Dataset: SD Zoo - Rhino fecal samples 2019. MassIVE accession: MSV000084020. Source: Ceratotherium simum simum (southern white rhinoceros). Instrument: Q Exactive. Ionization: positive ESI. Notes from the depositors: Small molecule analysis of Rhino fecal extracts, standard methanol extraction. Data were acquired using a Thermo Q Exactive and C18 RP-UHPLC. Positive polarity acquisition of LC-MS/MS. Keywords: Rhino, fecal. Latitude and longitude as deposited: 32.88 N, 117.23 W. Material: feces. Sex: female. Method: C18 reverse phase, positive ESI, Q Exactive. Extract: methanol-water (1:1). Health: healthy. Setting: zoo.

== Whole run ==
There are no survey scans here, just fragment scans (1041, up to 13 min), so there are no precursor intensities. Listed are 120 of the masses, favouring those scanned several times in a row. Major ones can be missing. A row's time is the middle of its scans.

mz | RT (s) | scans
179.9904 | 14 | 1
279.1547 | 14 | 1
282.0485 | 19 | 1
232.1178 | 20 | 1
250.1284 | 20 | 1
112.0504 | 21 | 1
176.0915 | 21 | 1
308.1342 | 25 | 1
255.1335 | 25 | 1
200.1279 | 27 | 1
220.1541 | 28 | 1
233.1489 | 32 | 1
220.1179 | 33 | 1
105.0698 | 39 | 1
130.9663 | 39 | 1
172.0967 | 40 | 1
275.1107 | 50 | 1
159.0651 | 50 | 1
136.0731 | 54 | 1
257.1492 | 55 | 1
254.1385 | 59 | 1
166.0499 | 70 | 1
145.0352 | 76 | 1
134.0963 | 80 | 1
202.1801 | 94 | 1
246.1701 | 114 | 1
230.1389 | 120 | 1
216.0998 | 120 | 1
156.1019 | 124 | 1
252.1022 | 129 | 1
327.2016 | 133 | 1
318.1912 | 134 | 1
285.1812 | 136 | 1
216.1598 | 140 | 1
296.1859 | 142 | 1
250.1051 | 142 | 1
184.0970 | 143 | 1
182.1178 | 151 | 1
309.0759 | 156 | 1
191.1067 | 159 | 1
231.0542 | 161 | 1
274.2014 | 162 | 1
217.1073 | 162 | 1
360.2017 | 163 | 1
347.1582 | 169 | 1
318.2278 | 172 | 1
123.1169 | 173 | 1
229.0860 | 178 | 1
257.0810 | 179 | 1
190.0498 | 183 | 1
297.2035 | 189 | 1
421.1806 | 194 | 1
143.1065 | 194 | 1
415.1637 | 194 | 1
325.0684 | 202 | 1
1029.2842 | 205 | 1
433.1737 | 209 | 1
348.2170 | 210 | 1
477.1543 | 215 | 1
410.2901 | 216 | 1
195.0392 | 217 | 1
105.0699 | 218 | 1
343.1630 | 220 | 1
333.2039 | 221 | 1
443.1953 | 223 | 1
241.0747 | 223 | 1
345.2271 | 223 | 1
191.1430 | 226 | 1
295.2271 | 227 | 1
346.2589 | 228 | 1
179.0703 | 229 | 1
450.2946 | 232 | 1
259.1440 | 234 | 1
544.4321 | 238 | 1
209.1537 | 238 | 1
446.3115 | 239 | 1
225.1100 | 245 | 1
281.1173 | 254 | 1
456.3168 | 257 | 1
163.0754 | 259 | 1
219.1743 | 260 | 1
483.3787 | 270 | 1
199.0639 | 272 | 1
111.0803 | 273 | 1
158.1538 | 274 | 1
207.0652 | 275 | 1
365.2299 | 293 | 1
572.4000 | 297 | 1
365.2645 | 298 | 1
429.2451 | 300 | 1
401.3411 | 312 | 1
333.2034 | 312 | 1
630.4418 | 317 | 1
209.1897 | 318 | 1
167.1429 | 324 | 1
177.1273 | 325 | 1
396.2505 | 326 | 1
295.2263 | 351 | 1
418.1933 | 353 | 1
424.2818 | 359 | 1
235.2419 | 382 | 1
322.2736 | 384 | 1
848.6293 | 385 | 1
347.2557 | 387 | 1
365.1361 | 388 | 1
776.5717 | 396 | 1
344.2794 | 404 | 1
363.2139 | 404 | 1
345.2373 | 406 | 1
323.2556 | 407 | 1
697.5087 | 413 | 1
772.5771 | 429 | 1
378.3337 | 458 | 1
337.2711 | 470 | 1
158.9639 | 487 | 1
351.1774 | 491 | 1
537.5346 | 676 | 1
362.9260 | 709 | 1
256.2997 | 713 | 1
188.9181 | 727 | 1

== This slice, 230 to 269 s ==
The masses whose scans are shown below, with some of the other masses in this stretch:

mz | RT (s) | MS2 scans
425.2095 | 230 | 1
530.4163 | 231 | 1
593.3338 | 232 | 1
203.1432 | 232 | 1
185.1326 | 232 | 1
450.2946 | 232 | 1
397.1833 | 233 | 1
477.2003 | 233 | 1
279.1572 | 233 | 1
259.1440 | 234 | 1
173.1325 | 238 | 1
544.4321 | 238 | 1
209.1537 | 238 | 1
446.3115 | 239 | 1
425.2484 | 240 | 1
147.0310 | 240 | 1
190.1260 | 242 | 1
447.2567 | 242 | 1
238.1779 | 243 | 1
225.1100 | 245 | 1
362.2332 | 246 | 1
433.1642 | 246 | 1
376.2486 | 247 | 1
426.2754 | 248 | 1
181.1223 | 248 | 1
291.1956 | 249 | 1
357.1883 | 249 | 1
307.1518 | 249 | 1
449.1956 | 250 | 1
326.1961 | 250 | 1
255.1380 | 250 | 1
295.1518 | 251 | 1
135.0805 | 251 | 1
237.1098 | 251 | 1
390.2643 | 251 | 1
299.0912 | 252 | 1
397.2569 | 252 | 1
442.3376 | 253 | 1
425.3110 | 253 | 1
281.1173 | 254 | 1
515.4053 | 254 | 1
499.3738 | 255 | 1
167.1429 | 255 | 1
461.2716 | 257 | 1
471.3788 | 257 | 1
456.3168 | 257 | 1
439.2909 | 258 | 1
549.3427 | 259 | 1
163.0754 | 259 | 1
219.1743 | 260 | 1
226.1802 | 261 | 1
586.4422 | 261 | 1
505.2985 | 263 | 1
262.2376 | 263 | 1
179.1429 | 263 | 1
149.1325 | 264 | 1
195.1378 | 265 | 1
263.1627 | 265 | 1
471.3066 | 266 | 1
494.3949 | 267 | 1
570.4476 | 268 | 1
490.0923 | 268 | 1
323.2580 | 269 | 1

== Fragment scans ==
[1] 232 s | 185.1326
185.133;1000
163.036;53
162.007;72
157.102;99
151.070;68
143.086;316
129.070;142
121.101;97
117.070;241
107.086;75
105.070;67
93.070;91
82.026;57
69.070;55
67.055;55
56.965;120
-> Ion formula C14H17+; adduct and structure open. (p = 0.93).
Peak formulas, by exact mass: 67.055 C5H7+; 69.070 C5H9+; 93.070 C7H9+ (loss of C7H8); 105.070 C8H9+ (loss of C6H8); 107.086 C8H11+ (loss of C6H6); 117.070 C9H9+ (loss of C5H8); 121.101 C9H13+ (loss of C5H4); 129.070 C10H9+ (loss of C4H8); 143.086 C11H11+ (loss of C3H6); 157.102 C12H13+ (loss of C2H4); 185.133 precursor

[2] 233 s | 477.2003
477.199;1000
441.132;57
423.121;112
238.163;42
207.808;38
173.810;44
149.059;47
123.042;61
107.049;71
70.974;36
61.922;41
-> Ion formula C25H30N2NaO6+; adduct and structure open. This ion alone may not settle the call.

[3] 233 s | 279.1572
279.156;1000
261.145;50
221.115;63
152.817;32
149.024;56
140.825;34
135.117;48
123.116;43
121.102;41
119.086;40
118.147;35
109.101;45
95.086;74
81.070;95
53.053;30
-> Ion formula probably C14H24NaO4+. A better scan would help confirm this. (p = 0.76).
Peak formulas, by exact mass: 81.070 C6H9+; 95.086 C7H11+; 109.101 C8H13+; 119.086 C9H11+; 121.102 C9H13+; 123.116 C9H15+; 135.117 C10H15+; 221.115 C11H18NaO3+ (loss of C3H6O); 261.145 C14H22NaO3+ (loss of H2O); 279.156 precursor

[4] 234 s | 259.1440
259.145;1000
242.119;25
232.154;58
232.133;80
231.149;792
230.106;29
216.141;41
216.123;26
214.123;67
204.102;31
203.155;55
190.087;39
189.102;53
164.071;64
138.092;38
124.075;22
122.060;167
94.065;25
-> Ion formula C15H19N2O2+; adduct and structure open. (p = 1.00).
Peak formulas, by exact mass: 122.060 C7H8NO+; 138.092 C8H12NO+; 164.071 C9H10NO2+ (loss of C6H9N); 189.102 C11H13N2O+ (loss of C4H6O); 190.087 C11H12NO2+ (loss of C4H7N); 203.155 C13H19N2+ (loss of C2O2); 214.123 C14H16NO+ (loss of CH3NO); 231.149 C14H19N2O+ (loss of CO); 232.133 C14H18NO2+ (loss of HCN); 259.145 precursor

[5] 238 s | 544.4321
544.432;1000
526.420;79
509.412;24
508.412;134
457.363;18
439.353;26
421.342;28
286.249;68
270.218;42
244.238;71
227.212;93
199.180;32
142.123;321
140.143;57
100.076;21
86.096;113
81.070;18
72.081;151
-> Ion C29H58N3O6+, likely [M+H]+ of C29H57N3O6; structure open. (p = 0.72).
Peak formulas, by exact mass: 72.081 C4H10N+; 81.070 C6H9+; 86.096 C5H12N+; 100.076 C5H10NO+; 140.143 C9H18N+; 142.123 C8H16NO+; 199.180 C11H23N2O+; 227.212 C13H27N2O+; 244.238 C13H30N3O+; 270.218 C14H28N3O2+; 286.249 C15H32N3O2+; 439.353 C25H47N2O4+; 457.363 C25H49N2O5+ (loss of C4H9NO); 508.412 C29H54N3O4+ (loss of 2 H2O); 526.420 C29H56N3O5+ (loss of H2O); 544.432 precursor

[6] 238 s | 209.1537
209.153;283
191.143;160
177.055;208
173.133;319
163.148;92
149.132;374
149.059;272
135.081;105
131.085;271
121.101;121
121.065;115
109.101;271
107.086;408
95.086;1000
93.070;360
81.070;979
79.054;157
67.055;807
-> Ion formula C13H21O2+; adduct and structure open. (p = 1.00).
Peak formulas, by exact mass: 67.055 C5H7+; 79.054 C6H7+; 81.070 C6H9+; 93.070 C7H9+; 95.086 C7H11+; 107.086 C8H11+; 109.101 C8H13+; 121.065 C8H9O+ (loss of C5H12O); 121.101 C9H13+ (loss of C4H8O2); 131.085 C10H11+; 135.081 C9H11O+ (loss of C4H10O); 149.132 C11H17+ (loss of C2H4O2); 163.148 C12H19+ (loss of CH2O2); 173.133 C13H17+ (loss of 2 H2O); 191.143 C13H19O+ (loss of H2O); 209.153 precursor

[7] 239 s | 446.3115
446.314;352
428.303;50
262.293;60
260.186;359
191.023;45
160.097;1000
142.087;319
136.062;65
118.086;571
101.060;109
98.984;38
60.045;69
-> Ion formula probably C23H44NO7+. (p = 0.58).
Peak formulas, by exact mass: 60.045 C2H6NO+; 101.060 C5H9O2+; 118.086 C5H12NO2+; 142.087 C7H12NO2+; 160.097 C7H14NO3+; 260.186 C13H26NO4+; 446.314 precursor
Possible structures for C23H43NO7 [M+H]+ (probability): CCC1CCC(C)C(OC2C(C)CC(C)C(OC3OCC(C)(O)C(NC)C3O)C2O)O1: 24%; other: 76%

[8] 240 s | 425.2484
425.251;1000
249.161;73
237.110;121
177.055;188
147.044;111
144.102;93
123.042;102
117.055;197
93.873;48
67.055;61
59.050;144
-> Fragments with one fitting formula: 144.102 C7H14NO2+, 117.055 C5H9O3+, 67.055 C5H7+, 59.050 C3H7O+. Formula: undetermined. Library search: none.

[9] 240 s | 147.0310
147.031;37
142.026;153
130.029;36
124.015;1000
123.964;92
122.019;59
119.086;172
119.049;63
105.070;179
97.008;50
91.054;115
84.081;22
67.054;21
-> Formula: undetermined. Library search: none.

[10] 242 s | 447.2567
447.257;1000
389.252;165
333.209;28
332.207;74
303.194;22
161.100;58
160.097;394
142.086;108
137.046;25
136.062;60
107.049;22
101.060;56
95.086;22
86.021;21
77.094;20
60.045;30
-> Ion formula probably C20H40NaO9+. This ion alone may not settle the call.

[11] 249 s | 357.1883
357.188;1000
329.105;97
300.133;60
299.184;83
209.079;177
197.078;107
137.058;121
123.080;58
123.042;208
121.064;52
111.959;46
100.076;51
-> Ion formula probably C16H30NaO7+. A better scan would help confirm this. (p = 0.82).
Peak formulas, by exact mass: 123.042 C5H8NaO2+; 123.080 C8H11O+; 137.058 C6H10NaO2+; 197.078 C8H14NaO4+; 209.079 C9H14NaO4+; 299.184 C16H27O5+; 357.188 precursor

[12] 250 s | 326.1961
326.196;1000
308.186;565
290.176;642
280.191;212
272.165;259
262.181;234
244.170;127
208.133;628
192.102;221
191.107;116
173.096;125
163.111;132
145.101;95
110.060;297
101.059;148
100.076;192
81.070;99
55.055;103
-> Ion formula C17H28NO5+; adduct and structure open. (p = 0.99).
Peak formulas, by exact mass: 55.055 C4H7+; 81.070 C6H9+; 100.076 C5H10NO+; 101.059 C5H9O2+; 110.060 C6H8NO+; 145.101 C11H13+; 163.111 C11H15O+; 173.096 C12H13O+; 191.107 C12H15O2+; 192.102 C11H14NO2+; 208.133 C12H18NO2+; 244.170 C16H22NO+; 262.181 C16H24NO2+ (loss of CH2O2 + H2O); 272.165 C17H22NO2+ (loss of 3 H2O); 280.191 C16H26NO3+ (loss of CH2O2); 290.176 C17H24NO3+ (loss of 2 H2O); 308.186 C17H26NO4+ (loss of H2O); 326.196 precursor

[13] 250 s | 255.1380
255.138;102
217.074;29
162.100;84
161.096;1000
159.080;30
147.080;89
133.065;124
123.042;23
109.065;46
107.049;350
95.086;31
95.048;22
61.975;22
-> Ion formula C17H19O2+; adduct and structure open. (p = 1.00).
Peak formulas, by exact mass: 107.049 C7H7O+; 109.065 C7H9O+; 133.065 C9H9O+; 147.080 C10H11O+; 161.096 C11H13O+ (loss of C6H6O); 255.138 precursor

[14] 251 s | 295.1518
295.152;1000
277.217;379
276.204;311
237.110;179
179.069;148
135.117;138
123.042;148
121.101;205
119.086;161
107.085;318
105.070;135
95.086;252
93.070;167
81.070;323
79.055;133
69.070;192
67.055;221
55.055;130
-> Ion C14H24NaO5+, likely [M+Na]+ of C14H24O5; structure open. A better scan would help confirm this. (p = 0.75).
Peak formulas, by exact mass: 55.055 C4H7+; 67.055 C5H7+; 69.070 C5H9+; 79.055 C6H7+; 81.070 C6H9+; 93.070 C7H9+; 95.086 C7H11+; 105.070 C8H9+; 107.085 C8H11+; 119.086 C9H11+; 121.101 C9H13+; 123.042 C5H8NaO2+; 135.117 C10H15+; 179.069 C8H12NaO3+; 237.110 C11H18NaO4+ (loss of C3H6O); 295.152 precursor

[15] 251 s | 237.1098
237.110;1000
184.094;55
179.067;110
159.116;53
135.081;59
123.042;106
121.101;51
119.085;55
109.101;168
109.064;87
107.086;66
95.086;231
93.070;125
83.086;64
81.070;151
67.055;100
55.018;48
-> Ion formula probably C11H18NaO4+. The call may need more than this one scan. (p = 0.67).
Peak formulas, by exact mass: 55.018 C3H3O+; 67.055 C5H7+; 81.070 C6H9+; 83.086 C6H11+; 93.070 C7H9+; 95.086 C7H11+; 107.086 C8H11+; 109.064 C7H9O+; 109.101 C8H13+; 119.085 C9H11+; 121.101 C9H13+; 123.042 C5H8NaO2+; 135.081 C9H11O+; 179.067 C8H12NaO3+ (loss of C3H6O); 237.110 precursor

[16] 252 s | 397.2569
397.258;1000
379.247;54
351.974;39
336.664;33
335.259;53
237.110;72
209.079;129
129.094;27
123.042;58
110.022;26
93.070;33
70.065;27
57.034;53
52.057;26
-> Losses from the precursor: H2O to 379.247. Fragments with one fitting formula: 93.070 C7H9+, 70.065 C4H8N+, 57.034 C3H5O+. Possible markers: 70.065 (proline immonium). Formula: undetermined. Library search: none.

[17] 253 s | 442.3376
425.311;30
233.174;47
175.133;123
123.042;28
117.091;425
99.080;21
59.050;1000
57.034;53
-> [M+NH4]+ of C21H44O8, probably PPG (7), CC(O)COC(C)COC(C)COC(C)COC(C)COC(C)COC(C)CO. (p = 0.85). Likely class: Organooxygen compounds.
Peak formulas, by exact mass: 57.034 C3H5O+; 59.050 C3H7O+; 117.091 C6H13O2+; 175.133 C9H19O3+; 233.174 C12H25O4+
Possible structures for C21H44O8 [M+NH4]+ (probability): PPG (7), CC(O)COC(C)COC(C)COC(C)COC(C)COC(C)COC(C)CO: 85%; CC(O)COCC(C)OCC(C)OCC(C)OCC(C)OCC(C)OCC(C)O: 3%; other: 12%

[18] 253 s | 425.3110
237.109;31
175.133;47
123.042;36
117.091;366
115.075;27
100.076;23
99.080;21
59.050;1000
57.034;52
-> Elutes with scan 17, and the two masses fit one molecule, C21H44O8, as [M+NH4]+ there and [M+H]+ here. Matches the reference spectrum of PPG (7). Formula C21H44O8, ion [M+H]+, structure CC(O)COC(C)COC(C)COC(C)COC(C)COC(C)COC(C)CO.
Peak formulas, by exact mass: 57.034 C3H5O+; 59.050 C3H7O+; 99.080 C6H11O+; 115.075 C6H11O2+; 117.091 C6H13O2+; 175.133 C9H19O3+

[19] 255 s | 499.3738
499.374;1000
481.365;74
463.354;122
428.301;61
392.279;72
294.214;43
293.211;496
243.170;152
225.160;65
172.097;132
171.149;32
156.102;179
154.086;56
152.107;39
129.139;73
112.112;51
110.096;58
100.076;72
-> Ion formula C27H51N2O6+; adduct and structure open. (p = 0.95). Likely class: Fatty Acyls.
Peak formulas, by exact mass: 100.076 C5H10NO+; 110.096 C7H12N+; 112.112 C7H14N+; 129.139 C7H17N2+; 152.107 C9H14NO+; 154.086 C8H12NO2+; 156.102 C8H14NO2+; 171.149 C9H19N2O+; 172.097 C8H14NO3+; 225.160 C12H21N2O2+; 243.170 C12H23N2O3+; 293.211 C18H29O3+; 428.301 C23H42NO6+ (loss of C4H9N); 463.354 C27H47N2O4+ (loss of 2 H2O); 481.365 C27H49N2O5+ (loss of H2O); 499.374 precursor

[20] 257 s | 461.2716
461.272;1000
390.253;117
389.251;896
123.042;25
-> Ion C21H42NaO9+, likely [M+Na]+ of C21H42O9; structure open. (p = 0.78).
Peak formulas, by exact mass: 389.251 C18H38NaO7+ (loss of C3H4O2); 461.272 precursor
Possible structures for C21H42O9 [M+Na]+ (probability): CC(O)COC(C)COC(C)COC(C)COC(C)COC(C)COCCC(=O)O: 24%; CC(O)COC(C)COC(C)COC(C)COC(C)COC(C)COC(C)C(=O)O (in silico): 11%; other: 65%

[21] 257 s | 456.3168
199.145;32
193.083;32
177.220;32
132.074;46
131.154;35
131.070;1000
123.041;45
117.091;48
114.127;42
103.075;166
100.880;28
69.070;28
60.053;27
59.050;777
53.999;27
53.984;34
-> Appears at about the same time as scan 20, and the two masses fit one molecule, C21H42O9, as [M+Na]+ there and [M+NH4]+ here. That would make the ion C21H46NO9+.
Peak formulas, by exact mass: 59.050 C3H7O+; 103.075 C5H11O2+; 117.091 C6H13O2+; 131.070 C6H11O3+
Possible structures for C21H42O9 [M+NH4]+ (probability): CC(O)COC(C)COC(C)COC(C)COC(C)COC(C)COC(C)C(=O)O (in silico): 15%; CC(O)COC(C)COC(C)COC(C)COC(C)COC(C)COCCC(=O)O: 5%; other: 80%

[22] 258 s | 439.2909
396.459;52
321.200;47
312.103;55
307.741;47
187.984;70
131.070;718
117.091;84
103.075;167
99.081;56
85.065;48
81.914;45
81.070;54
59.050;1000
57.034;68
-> Appears at about the same time as scan 20, and the two masses fit one molecule, C21H42O9, as [M+Na]+ there and [M+H]+ here. The ion is then C21H43O9+.
Peak formulas, by exact mass: 57.034 C3H5O+; 59.050 C3H7O+; 81.070 C6H9+; 85.065 C5H9O+; 99.081 C6H11O+; 103.075 C5H11O2+; 117.091 C6H13O2+; 131.070 C6H11O3+
Possible structures for C21H42O9 [M+H]+ (probability): CC(O)COC(C)COC(C)COC(C)COC(C)COC(C)COC(C)C(=O)O (in silico): 17%; CC(O)COC(C)COC(C)COC(C)COC(C)COC(C)COCCC(=O)O: 8%; other: 75%

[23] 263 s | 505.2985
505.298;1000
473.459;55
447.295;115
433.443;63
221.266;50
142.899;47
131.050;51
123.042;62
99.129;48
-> Ion formula probably C23H46NaO10+. This ion alone may not settle the call.

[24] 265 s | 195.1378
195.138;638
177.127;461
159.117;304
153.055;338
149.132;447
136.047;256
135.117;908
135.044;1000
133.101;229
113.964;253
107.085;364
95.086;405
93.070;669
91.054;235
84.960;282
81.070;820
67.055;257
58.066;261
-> Ion formula C12H19O2+; adduct and structure open. (p = 1.00).
Peak formulas, by exact mass: 67.055 C5H7+; 81.070 C6H9+; 91.054 C7H7+; 93.070 C7H9+; 95.086 C7H11+; 107.085 C8H11+ (loss of C4H8O2); 133.101 C10H13+ (loss of C2H6O2); 135.117 C10H15+ (loss of C2H4O2); 149.132 C11H17+ (loss of CH2O2); 159.117 C12H15+ (loss of 2 H2O); 177.127 C12H17O+ (loss of H2O); 195.138 precursor

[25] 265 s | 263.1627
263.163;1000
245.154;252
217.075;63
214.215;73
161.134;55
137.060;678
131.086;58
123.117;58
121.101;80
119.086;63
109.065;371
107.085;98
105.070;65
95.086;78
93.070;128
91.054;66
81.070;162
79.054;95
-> Ion formula probably C16H23O3+. (p = 0.78).
Peak formulas, by exact mass: 79.054 C6H7+; 81.070 C6H9+; 91.054 C7H7+; 93.070 C7H9+; 95.086 C7H11+; 105.070 C8H9+; 107.085 C8H11+; 109.065 C7H9O+; 119.086 C9H11+; 121.101 C9H13+; 123.117 C9H15+; 131.086 C10H11+; 137.060 C8H9O2+; 161.134 C12H17+; 245.154 C16H21O2+ (loss of H2O); 263.163 precursor

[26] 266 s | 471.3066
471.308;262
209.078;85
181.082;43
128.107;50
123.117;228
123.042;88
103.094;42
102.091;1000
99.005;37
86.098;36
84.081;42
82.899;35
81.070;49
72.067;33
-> Ion formula probably C24H43N2O7+. (p = 0.80).
Peak formulas, by exact mass: 81.070 C6H9+; 84.081 C5H10N+; 102.091 C5H12NO+; 123.117 C9H15+; 128.107 C7H14NO+; 181.082 C5H13N2O5+; 471.308 precursor

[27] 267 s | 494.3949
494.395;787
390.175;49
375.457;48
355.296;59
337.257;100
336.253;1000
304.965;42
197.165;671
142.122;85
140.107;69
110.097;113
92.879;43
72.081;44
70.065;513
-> Formula candidates: C28H52N3O4+ 0.74. If right, neutral C28H51N3O4, [M+H]+. If C28H52N3O4+: fragments: 355.296 C20H39N2O3+, 336.253 C20H34NO3+, 197.165 C11H21N2O+, 142.122 C8H16NO+, 140.107 C8H14NO+, 110.097 C7H12N+, 72.081 C4H10N+, 70.065 C4H8N+. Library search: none.

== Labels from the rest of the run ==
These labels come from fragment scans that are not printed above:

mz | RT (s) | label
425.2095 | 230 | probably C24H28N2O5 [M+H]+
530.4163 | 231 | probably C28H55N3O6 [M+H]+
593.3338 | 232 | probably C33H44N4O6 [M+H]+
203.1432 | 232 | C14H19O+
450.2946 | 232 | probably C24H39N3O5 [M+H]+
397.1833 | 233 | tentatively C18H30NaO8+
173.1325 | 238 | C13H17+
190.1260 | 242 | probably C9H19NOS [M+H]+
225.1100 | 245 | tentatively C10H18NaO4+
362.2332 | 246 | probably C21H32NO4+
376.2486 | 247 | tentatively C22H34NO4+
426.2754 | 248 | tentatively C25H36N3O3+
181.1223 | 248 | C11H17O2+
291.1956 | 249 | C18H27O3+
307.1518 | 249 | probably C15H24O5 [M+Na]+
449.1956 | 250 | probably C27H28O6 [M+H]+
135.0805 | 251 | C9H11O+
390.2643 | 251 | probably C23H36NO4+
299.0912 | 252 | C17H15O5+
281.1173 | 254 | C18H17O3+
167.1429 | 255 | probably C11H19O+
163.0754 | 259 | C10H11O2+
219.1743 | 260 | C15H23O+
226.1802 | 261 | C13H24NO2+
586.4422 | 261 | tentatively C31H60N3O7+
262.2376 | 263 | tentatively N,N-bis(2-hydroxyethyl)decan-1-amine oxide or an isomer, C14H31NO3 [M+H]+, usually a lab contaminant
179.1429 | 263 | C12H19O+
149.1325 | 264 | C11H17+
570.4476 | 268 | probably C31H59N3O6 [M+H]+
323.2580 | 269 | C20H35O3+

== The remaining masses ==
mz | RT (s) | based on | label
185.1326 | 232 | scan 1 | C14H17+
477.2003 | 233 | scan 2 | probably C25H30N2NaO6+
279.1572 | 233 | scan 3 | tentatively C14H24NaO4+
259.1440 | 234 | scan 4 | C15H19N2O2+
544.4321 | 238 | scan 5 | probably C29H57N3O6 [M+H]+
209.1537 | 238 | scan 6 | C13H21O2+
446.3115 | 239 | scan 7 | tentatively C23H44NO7+
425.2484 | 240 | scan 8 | unassigned
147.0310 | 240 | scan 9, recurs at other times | unassigned (perhaps background, or a peak's tail)
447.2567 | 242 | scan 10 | tentatively C20H40NaO9+
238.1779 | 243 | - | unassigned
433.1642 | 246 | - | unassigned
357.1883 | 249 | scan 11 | tentatively C16H30NaO7+
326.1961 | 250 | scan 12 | C17H28NO5+
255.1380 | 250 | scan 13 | C17H19O2+
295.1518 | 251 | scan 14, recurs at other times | probably C14H24O5 [M+Na]+ (perhaps background, or a peak's tail)
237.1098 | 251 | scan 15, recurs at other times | tentatively C11H18NaO4+ (perhaps background, or a peak's tail)
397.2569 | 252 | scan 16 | unassigned
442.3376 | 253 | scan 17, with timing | probably [M+NH4]+ of the molecule that gives 425.3110 (putatively PPG (7)), usually a lab contaminant
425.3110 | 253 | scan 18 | putatively PPG (7), C21H44O8 [M+H]+, usually a lab contaminant
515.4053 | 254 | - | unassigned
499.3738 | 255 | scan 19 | C27H51N2O6+
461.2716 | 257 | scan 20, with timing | probably [M+Na]+ of the molecule that gives 439.2909 (C21H42O9)
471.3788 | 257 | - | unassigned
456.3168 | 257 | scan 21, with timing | probably [M+NH4]+ of the molecule that gives 439.2909 (C21H42O9)
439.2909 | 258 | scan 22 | probably C21H42O9 [M+H]+
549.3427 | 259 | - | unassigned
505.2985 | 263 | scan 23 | tentatively C23H46NaO10+
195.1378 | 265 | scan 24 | C12H19O2+
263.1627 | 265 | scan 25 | tentatively C16H23O3+
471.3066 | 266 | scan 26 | tentatively C24H43N2O7+
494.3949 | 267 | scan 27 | unassigned
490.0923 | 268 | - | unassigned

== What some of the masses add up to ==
- At 253 s, 2 masses probably come from one molecule, putatively PPG (7) (C21H44O8), usually a lab contaminant: 425.3110 [M+H]+ and 442.3376 [M+NH4]+.
- At 258 s, 3 masses probably come from one molecule, C21H42O9: 439.2909 [M+H]+, 461.2716 [M+Na]+ and 456.3168 [M+NH4]+.